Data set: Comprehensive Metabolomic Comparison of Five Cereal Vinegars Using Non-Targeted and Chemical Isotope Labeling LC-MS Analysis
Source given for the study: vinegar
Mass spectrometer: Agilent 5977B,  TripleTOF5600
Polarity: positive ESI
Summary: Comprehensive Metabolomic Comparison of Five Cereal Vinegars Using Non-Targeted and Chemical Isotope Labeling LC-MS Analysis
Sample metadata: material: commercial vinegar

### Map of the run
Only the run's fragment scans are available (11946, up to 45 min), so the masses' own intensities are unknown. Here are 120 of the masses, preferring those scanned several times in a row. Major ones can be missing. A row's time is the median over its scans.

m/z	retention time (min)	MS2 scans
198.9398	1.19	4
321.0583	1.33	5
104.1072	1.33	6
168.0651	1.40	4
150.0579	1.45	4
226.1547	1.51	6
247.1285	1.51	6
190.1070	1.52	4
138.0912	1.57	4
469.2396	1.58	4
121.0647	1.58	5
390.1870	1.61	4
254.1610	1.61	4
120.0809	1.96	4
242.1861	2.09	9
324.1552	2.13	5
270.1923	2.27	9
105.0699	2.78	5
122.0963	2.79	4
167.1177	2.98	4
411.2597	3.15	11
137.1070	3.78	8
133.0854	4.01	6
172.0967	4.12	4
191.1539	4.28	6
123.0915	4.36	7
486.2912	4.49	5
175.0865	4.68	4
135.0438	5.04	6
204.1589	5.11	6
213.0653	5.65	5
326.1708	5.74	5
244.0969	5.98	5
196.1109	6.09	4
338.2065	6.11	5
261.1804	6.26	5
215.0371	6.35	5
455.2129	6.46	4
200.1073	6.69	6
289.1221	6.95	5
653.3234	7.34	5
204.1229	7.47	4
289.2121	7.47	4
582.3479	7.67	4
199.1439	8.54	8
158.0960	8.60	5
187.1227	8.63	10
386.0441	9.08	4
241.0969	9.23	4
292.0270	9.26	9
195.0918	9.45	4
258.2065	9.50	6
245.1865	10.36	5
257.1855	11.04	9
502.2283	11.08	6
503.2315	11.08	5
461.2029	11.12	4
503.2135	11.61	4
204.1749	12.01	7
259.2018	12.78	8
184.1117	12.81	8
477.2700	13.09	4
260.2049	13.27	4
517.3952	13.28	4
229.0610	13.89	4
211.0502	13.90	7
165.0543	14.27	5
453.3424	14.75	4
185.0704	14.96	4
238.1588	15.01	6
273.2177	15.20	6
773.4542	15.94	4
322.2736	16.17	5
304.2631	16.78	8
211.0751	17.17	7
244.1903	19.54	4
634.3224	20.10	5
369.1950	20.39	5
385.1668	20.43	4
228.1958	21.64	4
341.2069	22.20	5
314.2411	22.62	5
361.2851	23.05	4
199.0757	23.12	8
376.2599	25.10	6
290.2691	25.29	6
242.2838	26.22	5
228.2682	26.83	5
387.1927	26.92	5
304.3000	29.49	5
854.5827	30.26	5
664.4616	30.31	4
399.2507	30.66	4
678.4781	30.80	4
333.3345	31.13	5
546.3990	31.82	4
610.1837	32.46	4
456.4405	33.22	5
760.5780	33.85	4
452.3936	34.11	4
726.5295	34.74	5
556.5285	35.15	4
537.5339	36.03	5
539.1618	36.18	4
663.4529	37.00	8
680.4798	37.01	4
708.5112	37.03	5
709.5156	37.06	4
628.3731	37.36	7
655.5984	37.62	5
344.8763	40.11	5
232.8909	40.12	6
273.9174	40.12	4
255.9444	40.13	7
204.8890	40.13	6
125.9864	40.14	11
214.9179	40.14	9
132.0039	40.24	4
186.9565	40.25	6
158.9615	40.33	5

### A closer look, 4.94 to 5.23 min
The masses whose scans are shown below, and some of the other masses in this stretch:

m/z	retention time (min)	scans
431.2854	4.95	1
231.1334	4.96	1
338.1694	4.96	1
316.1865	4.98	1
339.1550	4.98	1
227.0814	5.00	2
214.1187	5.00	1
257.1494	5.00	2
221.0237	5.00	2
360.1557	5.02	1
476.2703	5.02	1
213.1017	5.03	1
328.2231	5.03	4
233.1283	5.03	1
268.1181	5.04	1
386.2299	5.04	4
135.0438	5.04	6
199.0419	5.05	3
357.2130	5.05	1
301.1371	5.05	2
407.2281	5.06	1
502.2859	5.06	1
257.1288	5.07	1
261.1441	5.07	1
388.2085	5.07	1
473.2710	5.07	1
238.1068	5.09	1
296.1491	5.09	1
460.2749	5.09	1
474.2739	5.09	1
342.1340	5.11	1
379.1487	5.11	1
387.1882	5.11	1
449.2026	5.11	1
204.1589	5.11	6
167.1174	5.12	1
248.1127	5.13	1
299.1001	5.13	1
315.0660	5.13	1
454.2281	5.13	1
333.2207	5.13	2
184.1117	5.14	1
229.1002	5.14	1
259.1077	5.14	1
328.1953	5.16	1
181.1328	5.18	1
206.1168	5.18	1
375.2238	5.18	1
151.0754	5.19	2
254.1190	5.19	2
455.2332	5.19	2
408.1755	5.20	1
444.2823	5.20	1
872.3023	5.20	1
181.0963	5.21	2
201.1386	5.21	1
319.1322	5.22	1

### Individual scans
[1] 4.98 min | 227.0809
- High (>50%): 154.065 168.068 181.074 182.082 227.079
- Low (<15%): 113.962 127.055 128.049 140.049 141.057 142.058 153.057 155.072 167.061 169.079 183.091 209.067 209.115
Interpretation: Losses from the precursor: C2H4O2 to 167.061. Small ions: 127.055 C10H7+. Formula: undetermined. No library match.

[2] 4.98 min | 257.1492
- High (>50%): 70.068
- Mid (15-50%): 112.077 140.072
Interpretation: Ion formula probably C12H21N2O4+. Much of the strong signal is not assigned to this ion.

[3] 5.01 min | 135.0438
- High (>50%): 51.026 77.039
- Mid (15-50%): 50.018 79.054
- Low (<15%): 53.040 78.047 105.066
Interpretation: Ion formula C8H7O2+; adduct and structure open. Confidence 0.98.
Annotated peaks:
  m/z 79.054 C6H7+ (C2O2 lost)
  m/z 77.039 C6H5+ (C2H2O2 lost)
  m/z 53.040 C4H5+ (C4H2O2 lost)

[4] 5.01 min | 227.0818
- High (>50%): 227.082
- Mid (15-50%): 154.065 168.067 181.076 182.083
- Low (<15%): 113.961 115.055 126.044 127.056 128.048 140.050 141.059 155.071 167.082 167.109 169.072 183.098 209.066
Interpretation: Likely formula C13H10N2O2 ([M+H]+, ion C13H11N2O2+). Confidence 0.98.
Annotated peaks:
  m/z 227.082 C13H11N2O2+ (precursor)
  m/z 182.083 C12H10N2+•
  m/z 181.076 C12H9N2+ (CH2O2 lost)
  m/z 168.067 C11H8N2+•
  m/z 154.065 C11H8N+ (C2H3NO2 lost)
  m/z 140.050 C10H6N+ (C3H5NO2 lost)
  m/z 115.055 C9H7+ (C4H4N2O2 lost)

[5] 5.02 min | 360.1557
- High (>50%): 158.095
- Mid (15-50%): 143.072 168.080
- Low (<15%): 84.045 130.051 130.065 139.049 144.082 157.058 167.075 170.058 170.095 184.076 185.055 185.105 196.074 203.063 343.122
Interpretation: Likely formula C18H21N3O5 ([M+H]+, ion C18H22N3O5+). Confidence 0.98. Class: Carboxylic acids and derivatives.
Structure candidates for C18H21N3O5 [M+H]+, most likely first:
  CC1NC(C(=O)NC(CCC(=O)O)C(=O)O)Cc2c1[nH]c1ccccc21 (in silico), p=10%
  something else, p=90%
Annotated peaks:
  m/z 196.074 C10H12O4+•
  m/z 185.055 C7H9N2O4+ (C11H13NO lost)
  m/z 184.076 C12H10NO+ (C6H12N2O4 lost)
  m/z 168.080 C9H12O3+•
  m/z 144.082 C10H10N+
  m/z 130.065 C9H8N+
  m/z 130.051 C5H8NO3+
  m/z 84.045 C4H6NO+

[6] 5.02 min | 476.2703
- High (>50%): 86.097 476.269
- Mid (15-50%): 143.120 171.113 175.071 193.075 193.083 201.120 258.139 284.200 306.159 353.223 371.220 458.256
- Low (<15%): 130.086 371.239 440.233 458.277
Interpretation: Ion formula probably C20H38N5O8+. Confidence 0.54.
Structure candidates for C20H37N5O8 [M+H]+, most likely first:
  CCC(C)C(N)C(=O)NC(CC(C)C)C(=O)NCC(=O)NC(CO)C(=O)NC(CO)C(=O)O, p=13%
  CCC(C)C(N)C(=O)NCC(=O)NC(CC(C)C)C(=O)NC(CO)C(=O)NC(CO)C(=O)O (in silico), p=5%
  CCC(C)C(NC(=O)CNC(=O)C(N)CC(C)C)C(=O)NC(CO)C(=O)NC(CO)C(=O)O (in silico), p=4%
  something else, p=78%
Annotated peaks:
  m/z 476.269 C20H38N5O8+ (precursor)
  m/z 371.239 C15H35N2O8+ (C5H3N3 lost)
  m/z 371.220 C18H31N2O6+ (C2H7N3O2 lost)
  m/z 193.083 C6H13N2O5+
  m/z 193.075 C10H11NO3+•
  m/z 175.071 C6H11N2O4+
  m/z 171.113 C8H15N2O2+
  m/z 130.086 C6H12NO2+
  m/z 86.097 C5H12N+

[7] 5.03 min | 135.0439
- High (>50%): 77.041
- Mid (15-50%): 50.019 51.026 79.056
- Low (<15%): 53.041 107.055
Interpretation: Ion formula probably C8H7O2+. May be an in-source fragment. Much of the strong signal is not assigned to this ion.

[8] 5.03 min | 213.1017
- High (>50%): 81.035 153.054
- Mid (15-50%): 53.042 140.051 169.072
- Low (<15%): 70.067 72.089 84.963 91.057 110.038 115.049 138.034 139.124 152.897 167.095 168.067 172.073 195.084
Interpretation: Ion formula probably C13H13N2O+. This spectrum alone may not be enough to confirm it. Much of the strong signal is not assigned to this ion.

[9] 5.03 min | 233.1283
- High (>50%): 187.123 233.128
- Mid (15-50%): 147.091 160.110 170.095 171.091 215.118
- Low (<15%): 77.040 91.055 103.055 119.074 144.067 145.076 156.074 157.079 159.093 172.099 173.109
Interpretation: Likely formula C13H16N2O2 ([M+H]+, ion C13H17N2O2+). Confidence 0.95.
Annotated peaks:
  m/z 233.128 C13H17N2O2+ (precursor)
  m/z 215.118 C13H15N2O+ (H2O lost)
  m/z 187.123 C12H15N2+ (CH2O2 lost)
  m/z 173.109 C11H13N2+ (C2H4O2 lost)
  m/z 171.091 C11H11N2+ (C2H6O2 lost)
  m/z 159.093 C10H11N2+ (C3H6O2 lost)
  m/z 147.091 C9H11N2+ (C4H6O2 lost)
  m/z 145.076 C9H9N2+ (C4H8O2 lost)
  m/z 103.055 C8H7+ (C5H10N2O2 lost)
  m/z 91.055 C7H7+ (C6H10N2O2 lost)

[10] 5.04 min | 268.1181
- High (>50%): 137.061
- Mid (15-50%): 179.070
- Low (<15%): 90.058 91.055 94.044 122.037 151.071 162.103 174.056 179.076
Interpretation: Ion formula C13H18NO5+; adduct and structure open. Confidence 1.00.
Annotated peaks:
  m/z 179.070 C10H11O3+ (C3H7NO2 lost)
  m/z 137.061 C8H9O2+ (C5H9NO3 lost)
  m/z 122.037 C7H6O2+•

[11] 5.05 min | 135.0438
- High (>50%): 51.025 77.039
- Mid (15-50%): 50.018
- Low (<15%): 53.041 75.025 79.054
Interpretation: Ion formula C8H7O2+; adduct and structure open. Confidence 0.98.
Annotated peaks:
  m/z 79.054 C6H7+ (C2O2 lost)
  m/z 77.039 C6H5+ (C2H2O2 lost)

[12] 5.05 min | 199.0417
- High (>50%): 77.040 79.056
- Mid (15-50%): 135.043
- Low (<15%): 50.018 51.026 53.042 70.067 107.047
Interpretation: Ion formula probably C9H11O3S+. This spectrum alone may not be enough to confirm it. Confidence 0.61.
Structure candidates for C9H10O3S [M+H]+, most likely first:
  2-(methylsulfinylmethyl)benzoic acid, CS(=O)Cc1ccccc1C(=O)O, p=11%
  something else, p=89%
Annotated peaks:
  m/z 135.043 C8H7O2+ (CH4OS lost)
  m/z 77.040 C6H5+ (C3H6O3S lost)

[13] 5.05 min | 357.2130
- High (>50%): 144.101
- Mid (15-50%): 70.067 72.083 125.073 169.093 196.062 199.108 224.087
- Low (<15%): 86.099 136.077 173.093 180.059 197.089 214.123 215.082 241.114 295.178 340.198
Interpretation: Likely formula C16H28N4O5 ([M+H]+, ion C16H29N4O5+). Confidence 0.74.
Structure candidates for C16H28N4O5 [M+H]+, most likely first:
  CCOC(=O)C1CCCN1C(=O)C(CC(N)=O)NC(=O)C(N)C(C)C (in silico), p=11%
  something else, p=89%
Annotated peaks:
  m/z 295.178 C14H23N4O3+ (C2H6O2 lost)
  m/z 214.123 C14H16NO+
  m/z 199.108 C9H15N2O3+ (C7H14N2O2 lost)
  m/z 197.089 C4H13N4O5+ (C12H16 lost)
  m/z 196.062 C9H10NO4+ (C7H19N3O lost)
  m/z 173.093 C7H13N2O3+ (C9H16N2O2 lost)
  m/z 144.101 C7H14NO2+
  m/z 136.077 C8H10NO+

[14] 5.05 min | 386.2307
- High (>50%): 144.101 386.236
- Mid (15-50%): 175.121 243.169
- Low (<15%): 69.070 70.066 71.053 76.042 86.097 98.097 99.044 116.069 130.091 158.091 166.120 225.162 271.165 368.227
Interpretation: Small ions: 98.097 C6H12N+, 86.097 C5H12N+, 70.066 C4H8N+. Formula: undetermined. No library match.

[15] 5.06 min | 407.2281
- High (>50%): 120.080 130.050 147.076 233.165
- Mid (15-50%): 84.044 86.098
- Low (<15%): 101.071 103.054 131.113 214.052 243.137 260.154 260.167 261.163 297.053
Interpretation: Tentatively Phe-Leu-Gln, CC(C)CC(NC(=O)C(N)Cc1ccccc1)C(=O)NC(CCC(N)=O)C(=O)O or a related isomer (C20H30N4O5, [M+H]+). Confidence 0.53. Class: Polypeptides.
Structure candidates for C20H30N4O5 [M+H]+, most likely first:
  Phe-Leu-Gln, CC(C)CC(NC(=O)C(N)Cc1ccccc1)C(=O)NC(CCC(N)=O)C(=O)O, p=41%
  Phe-Ile-Gln, CCC(C)C(NC(=O)C(N)Cc1ccccc1)C(=O)NC(CCC(N)=O)C(=O)O, p=8%
  something else, p=51%
Annotated peaks:
  m/z 233.165 C14H21N2O+ (C6H10N2O4 lost)
  m/z 214.052 C12H8NO3+
  m/z 147.076 C5H11N2O3+
  m/z 130.050 C5H8NO3+
  m/z 120.080 C8H10N+
  m/z 103.054 C8H7+
  m/z 101.071 C4H9N2O+
  m/z 86.098 C5H12N+
  m/z 84.044 C4H6NO+

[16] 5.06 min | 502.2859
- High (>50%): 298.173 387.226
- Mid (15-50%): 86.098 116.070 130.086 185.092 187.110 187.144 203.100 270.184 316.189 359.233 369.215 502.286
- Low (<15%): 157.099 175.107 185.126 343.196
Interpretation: Small ions: 116.070 C5H10NO2+, 86.098 C5H12N+. Often a marker: 86.098 (leucine or isoleucine immonium); isomers are possible. Formula: undetermined. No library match.

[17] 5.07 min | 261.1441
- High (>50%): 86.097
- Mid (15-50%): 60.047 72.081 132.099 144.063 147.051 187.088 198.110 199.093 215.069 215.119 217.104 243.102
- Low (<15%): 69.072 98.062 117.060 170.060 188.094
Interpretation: Ion formula probably C11H21N2O5+.

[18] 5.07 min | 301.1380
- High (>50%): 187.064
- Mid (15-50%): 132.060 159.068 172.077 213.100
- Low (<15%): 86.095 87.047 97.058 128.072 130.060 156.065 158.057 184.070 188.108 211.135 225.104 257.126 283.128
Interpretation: Ranked ion formulas (unconfirmed): C13H21N2O6+, score 0.39. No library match.

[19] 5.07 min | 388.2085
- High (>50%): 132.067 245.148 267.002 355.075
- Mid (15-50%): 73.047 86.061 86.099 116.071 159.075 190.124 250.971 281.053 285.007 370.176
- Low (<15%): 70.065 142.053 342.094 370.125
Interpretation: Small ions: 132.067 C5H10NO3+, 116.071 C5H10NO2+, 86.061 C4H8NO+, 70.065 C4H8N+. Formula: undetermined. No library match.

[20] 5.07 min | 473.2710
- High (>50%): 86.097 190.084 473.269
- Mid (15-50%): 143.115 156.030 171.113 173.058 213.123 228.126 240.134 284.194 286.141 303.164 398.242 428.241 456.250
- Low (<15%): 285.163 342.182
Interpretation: Losses from the precursor: C2H5NO2 to 398.242. Small ions: 86.097 C5H12N+. Often a marker: 86.097 (leucine or isoleucine immonium); isomers are possible. Formula: undetermined. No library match.

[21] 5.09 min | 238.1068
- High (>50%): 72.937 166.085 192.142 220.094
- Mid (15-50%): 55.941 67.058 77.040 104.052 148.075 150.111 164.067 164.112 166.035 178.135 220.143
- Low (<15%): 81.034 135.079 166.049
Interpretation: Likely formula C12H15NO4 ([M+H]+, ion C12H16NO4+).

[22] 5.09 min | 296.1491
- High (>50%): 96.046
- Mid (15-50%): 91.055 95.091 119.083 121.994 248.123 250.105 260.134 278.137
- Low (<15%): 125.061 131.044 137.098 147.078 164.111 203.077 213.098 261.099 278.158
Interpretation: Small ions: 125.061 C7H9O2+, 96.046 C5H6NO+, 91.055 C7H7+. Often a marker: 91.055 (benzyl or tropylium); isomers are possible. Formula: undetermined. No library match.

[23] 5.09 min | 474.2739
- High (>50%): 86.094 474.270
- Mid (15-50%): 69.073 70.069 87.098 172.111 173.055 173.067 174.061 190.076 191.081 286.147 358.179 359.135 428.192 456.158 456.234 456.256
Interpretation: Small ions: 173.055 C6H9N2O4+. Formula: undetermined. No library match.

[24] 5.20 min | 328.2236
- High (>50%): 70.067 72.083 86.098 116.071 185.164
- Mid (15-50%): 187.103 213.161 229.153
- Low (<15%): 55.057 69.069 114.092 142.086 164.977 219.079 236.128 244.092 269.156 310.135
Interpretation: Likely formula C16H29N3O4 ([M+H]+, ion C16H30N3O4+). Confidence 0.97.
Structure candidates for C16H29N3O4 [M+H]+, most likely first:
  Ile-Val-Pro, CCC(C)C(N)C(=O)NC(C(=O)N1CCCC1C(=O)O)C(C)C, p=10%
  Val-Ile-Pro, CCC(C)C(NC(=O)C(N)C(C)C)C(=O)N1CCCC1C(=O)O, p=8%
  Leu-Val-Pro, CC(C)CC(N)C(=O)NC(C(=O)N1CCCC1C(=O)O)C(C)C, p=6%
  Val-Leu-Pro, CC(C)CC(NC(=O)C(N)C(C)C)C(=O)N1CCCC1C(=O)O, p=4%
  something else, p=72%
Annotated peaks:
  m/z 213.161 C11H21N2O2+ (C5H9NO2 lost)
  m/z 185.164 C10H21N2O+ (C6H9NO3 lost)
  m/z 142.086 C7H12NO2+ (C9H18N2O2 lost)
  m/z 116.071 C5H10NO2+
  m/z 114.092 C6H12NO+
  m/z 86.098 C5H12N+

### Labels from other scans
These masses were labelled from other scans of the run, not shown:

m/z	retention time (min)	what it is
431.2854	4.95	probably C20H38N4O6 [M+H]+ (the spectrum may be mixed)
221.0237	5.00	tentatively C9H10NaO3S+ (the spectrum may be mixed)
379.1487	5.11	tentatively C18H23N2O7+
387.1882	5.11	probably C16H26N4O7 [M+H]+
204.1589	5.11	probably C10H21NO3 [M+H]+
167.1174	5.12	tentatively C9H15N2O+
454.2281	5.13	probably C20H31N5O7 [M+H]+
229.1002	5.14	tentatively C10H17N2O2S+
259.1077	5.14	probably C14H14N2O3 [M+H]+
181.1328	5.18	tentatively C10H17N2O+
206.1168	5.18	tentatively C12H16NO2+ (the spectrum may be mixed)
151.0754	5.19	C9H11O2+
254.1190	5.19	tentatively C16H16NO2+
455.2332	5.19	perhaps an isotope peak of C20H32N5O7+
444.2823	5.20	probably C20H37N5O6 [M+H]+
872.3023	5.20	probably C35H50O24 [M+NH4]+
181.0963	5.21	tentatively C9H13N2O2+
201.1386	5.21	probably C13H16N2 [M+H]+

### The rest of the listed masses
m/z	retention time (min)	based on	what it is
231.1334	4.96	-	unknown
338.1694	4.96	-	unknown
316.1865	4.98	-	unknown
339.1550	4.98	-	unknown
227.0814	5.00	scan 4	probably C13H10N2O2 [M+H]+
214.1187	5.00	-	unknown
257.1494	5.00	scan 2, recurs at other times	tentatively C12H21N2O4+ (the spectrum may be mixed) (perhaps background, or a peak's tail)
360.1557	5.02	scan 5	probably C18H21N3O5 [M+H]+
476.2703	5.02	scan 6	tentatively C20H38N5O8+
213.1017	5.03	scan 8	tentatively C13H13N2O+ (the spectrum may be mixed)
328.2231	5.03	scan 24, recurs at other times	probably C16H29N3O4 [M+H]+ (perhaps background, or a peak's tail)
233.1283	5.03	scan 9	probably C13H16N2O2 [M+H]+
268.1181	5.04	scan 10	C13H18NO5+
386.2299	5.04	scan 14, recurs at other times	unknown (perhaps background, or a peak's tail)
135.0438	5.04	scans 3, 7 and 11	C8H7O2+
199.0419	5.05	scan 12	tentatively C9H11O3S+
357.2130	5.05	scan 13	probably C16H28N4O5 [M+H]+
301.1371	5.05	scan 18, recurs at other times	unknown (perhaps background, or a peak's tail)
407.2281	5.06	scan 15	tentatively Phe-Leu-Gln or an isomer, C20H30N4O5 [M+H]+
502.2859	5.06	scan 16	unknown
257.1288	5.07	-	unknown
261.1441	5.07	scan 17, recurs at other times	tentatively C11H21N2O5+ (perhaps background, or a peak's tail)
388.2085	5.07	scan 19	unknown
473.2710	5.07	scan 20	unknown
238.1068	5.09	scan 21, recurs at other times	probably C12H15NO4 [M+H]+ (perhaps background, or a peak's tail)
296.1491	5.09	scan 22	unknown
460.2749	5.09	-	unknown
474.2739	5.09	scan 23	unknown
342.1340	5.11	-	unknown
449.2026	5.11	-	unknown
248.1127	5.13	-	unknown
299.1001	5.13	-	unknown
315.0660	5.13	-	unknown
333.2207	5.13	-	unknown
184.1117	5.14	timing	probably [M+H-NH3]+ of the molecule that gives 201.1386 (C13H16N2)
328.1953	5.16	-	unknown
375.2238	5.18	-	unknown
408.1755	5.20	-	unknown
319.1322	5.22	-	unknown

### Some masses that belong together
- At 5.21 min, 2 masses probably come from one molecule, C13H16N2: 201.1386 [M+H]+ and 184.1117 [M+H-NH3]+.